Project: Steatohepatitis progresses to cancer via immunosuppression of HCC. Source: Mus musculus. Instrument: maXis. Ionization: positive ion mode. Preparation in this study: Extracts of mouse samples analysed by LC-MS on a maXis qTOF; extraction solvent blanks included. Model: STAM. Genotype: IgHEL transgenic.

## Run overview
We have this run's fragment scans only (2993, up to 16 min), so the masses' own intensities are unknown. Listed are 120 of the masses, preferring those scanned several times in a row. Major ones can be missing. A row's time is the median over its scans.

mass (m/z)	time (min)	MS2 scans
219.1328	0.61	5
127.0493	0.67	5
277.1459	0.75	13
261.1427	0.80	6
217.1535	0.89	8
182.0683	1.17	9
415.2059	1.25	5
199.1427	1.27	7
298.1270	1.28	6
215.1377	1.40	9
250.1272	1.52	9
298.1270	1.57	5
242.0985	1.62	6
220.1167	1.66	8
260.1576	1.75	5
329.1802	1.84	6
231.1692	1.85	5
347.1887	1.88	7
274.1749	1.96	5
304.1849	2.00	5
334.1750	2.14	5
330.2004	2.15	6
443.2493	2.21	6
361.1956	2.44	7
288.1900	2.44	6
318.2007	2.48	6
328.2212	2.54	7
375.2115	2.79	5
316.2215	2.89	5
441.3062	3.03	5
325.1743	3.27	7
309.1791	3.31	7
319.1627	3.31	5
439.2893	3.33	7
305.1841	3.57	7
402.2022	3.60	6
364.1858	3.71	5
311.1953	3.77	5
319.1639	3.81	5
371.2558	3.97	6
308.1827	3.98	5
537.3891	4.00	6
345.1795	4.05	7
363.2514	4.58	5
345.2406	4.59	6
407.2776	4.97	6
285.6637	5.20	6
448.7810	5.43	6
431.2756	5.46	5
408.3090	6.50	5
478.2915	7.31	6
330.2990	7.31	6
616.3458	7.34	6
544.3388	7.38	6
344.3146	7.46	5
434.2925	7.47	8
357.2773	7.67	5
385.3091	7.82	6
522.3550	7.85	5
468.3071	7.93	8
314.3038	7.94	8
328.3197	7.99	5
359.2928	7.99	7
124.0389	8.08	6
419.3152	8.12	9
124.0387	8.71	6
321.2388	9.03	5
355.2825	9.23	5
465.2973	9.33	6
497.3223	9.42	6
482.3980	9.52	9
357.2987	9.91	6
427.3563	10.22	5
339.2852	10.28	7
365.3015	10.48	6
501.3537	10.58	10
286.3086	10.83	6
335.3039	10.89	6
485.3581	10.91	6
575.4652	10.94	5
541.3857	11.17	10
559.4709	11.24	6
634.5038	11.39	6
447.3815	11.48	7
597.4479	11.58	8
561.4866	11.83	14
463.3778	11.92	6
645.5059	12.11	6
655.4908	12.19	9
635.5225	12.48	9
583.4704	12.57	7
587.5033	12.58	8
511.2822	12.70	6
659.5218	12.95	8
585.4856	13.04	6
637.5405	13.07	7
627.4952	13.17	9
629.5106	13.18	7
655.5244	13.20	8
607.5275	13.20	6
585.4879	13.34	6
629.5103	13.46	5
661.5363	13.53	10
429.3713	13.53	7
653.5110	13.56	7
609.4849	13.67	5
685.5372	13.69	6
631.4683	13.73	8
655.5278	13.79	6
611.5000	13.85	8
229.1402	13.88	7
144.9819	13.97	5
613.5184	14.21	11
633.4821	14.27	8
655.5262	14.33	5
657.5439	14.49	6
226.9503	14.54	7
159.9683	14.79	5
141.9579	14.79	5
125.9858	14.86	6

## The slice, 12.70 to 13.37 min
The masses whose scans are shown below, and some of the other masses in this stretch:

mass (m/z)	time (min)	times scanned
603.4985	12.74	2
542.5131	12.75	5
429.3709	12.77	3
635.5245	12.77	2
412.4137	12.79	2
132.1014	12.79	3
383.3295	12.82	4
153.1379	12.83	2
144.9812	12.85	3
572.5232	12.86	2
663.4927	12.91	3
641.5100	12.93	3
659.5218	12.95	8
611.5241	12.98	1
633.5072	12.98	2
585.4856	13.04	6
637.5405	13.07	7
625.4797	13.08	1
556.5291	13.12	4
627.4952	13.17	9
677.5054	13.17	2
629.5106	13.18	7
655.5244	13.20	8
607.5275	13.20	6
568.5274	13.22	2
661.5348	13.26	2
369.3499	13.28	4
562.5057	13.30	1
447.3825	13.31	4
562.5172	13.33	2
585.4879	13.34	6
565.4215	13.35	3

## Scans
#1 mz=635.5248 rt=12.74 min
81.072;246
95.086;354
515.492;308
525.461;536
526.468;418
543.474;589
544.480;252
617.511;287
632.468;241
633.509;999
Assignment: Tentative composition C39H71O6+.

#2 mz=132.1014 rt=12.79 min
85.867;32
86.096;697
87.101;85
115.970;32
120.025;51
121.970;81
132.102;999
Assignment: [M+H]+ of C6H13NO2; a weak lead is Leucine, CC(C)CC(N)C(=O)O or something close to it. Likely class: Carboxylic acids and derivatives. A better scan would help confirm this.
Fragment ions: 86.096 C5H12N+; 132.102 C6H14NO2+ precursor

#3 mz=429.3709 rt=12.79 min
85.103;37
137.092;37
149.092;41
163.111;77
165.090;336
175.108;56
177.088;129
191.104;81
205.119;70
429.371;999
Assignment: Composition C29H49O2+; not identified further. A better scan would help confirm this.
Fragment ions: 163.111 C11H15O+; 165.090 C10H13O2+; 191.104 C12H15O2+; 429.371 C29H49O2+ precursor

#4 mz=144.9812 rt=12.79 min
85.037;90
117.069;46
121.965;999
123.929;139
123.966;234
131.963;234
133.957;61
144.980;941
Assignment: Likely inorganic or metal-containing ion.

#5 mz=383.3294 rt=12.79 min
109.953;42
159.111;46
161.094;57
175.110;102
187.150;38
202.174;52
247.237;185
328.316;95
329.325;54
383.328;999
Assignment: Tentative composition C27H43O+. A better scan would help confirm this.

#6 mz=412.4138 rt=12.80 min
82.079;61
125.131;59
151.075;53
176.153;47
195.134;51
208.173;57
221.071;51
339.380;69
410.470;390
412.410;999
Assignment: Composition C26H54NO2+; not identified further. A better scan would help confirm this.

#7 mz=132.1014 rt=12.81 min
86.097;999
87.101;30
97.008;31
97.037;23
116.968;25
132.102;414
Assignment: [M+H]+ of C6H13NO2; probably Leucine, CC(C)CC(N)C(=O)O or a near isomer.
Fragment ions: 86.097 C5H12N+; 132.102 C6H14NO2+ precursor

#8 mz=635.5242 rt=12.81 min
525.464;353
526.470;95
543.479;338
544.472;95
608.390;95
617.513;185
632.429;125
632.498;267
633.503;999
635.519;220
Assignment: Tentative composition C39H71O6+.

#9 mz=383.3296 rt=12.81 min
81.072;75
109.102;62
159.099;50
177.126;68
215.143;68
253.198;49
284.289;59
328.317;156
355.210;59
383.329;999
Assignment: Tentative composition C27H43O+.

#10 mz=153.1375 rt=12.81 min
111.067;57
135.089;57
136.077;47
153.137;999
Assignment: Tentative composition C9H17N2+.

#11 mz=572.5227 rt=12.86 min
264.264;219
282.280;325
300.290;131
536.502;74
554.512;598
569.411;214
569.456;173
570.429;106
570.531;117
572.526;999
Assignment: Composition C34H70NO5+; not identified further. Likely class: Sphingolipids.
Fragment ions: 282.280 C18H36NO+; 300.290 C18H38NO2+; 536.502 C34H66NO3+; 554.512 C34H68NO4+; 572.526 C34H70NO5+ precursor

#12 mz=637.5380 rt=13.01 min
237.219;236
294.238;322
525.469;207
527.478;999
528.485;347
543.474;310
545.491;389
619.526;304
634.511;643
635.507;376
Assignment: Composition C39H73O6+; not identified further.
Fragment ions: 237.219 C16H29O+; 527.478 C36H63O2+; 543.474 C36H63O3+; 545.491 C36H65O3+; 619.526 C39H71O5+
Candidates for C39H72O6 [M+H]+, with the chance of each: CCCCCCC(O)CC=CCCCCCCCC(=O)OCC(C)OC(=O)CCCCCCCC=CCC(O)CCCCCC 0.09; CCCCCCC(O)CC=CCCCCCCCC(=O)OCCCOC(=O)CCCCCCCC=CCC(O)CCCCCC 0.07; something else 0.84

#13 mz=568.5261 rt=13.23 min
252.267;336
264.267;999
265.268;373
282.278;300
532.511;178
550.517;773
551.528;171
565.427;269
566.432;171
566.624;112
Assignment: Ion C35H70NO4+, likely [M+H]+ of C35H69NO4; structure open.
Fragment ions: 252.267 C17H34N+; 264.267 C18H34N+; 282.278 C18H36NO+; 550.517 C35H68NO3+

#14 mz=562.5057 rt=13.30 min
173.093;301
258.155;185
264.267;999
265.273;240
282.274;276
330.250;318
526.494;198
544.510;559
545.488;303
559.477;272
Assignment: Formula: undetermined. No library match.

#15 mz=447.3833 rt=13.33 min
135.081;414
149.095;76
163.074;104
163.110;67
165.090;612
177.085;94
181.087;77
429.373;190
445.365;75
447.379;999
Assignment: Composition C29H51O3+; not identified further.
Fragment ions: 135.081 C9H11O+; 149.095 C10H13O+; 163.074 C10H11O2+; 163.110 C11H15O+; 165.090 C10H13O2+; 181.087 C10H13O3+; 429.373 C29H49O2+; 447.379 C29H51O3+ precursor

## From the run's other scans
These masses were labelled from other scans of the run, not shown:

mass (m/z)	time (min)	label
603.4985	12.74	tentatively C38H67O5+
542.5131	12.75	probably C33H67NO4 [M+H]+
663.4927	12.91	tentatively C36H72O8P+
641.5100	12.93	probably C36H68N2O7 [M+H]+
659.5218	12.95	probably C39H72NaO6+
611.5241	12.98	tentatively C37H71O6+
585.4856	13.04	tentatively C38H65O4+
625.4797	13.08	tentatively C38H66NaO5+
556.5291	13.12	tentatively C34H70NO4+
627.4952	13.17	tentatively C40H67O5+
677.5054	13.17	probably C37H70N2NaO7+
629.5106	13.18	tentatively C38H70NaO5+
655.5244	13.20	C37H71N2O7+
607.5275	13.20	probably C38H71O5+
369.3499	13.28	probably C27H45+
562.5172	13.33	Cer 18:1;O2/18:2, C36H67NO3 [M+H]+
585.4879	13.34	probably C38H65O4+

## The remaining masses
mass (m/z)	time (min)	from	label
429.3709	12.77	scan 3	probably C29H49O2+
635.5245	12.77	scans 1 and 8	tentatively C39H71O6+
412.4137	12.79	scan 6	probably C26H54NO2+
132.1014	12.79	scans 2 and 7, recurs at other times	likely Leucine or an isomer, C6H13NO2 [M+H]+ (perhaps background, or a peak's tail)
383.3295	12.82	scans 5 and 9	tentatively C27H43O+
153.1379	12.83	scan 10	tentatively C9H17N2+
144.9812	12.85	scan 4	probably an inorganic or metal-containing ion
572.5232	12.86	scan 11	C34H70NO5+
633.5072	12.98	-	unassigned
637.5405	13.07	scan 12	C39H73O6+
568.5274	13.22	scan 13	probably C35H69NO4 [M+H]+
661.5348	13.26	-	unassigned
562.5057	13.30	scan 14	unassigned
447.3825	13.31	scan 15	C29H51O3+
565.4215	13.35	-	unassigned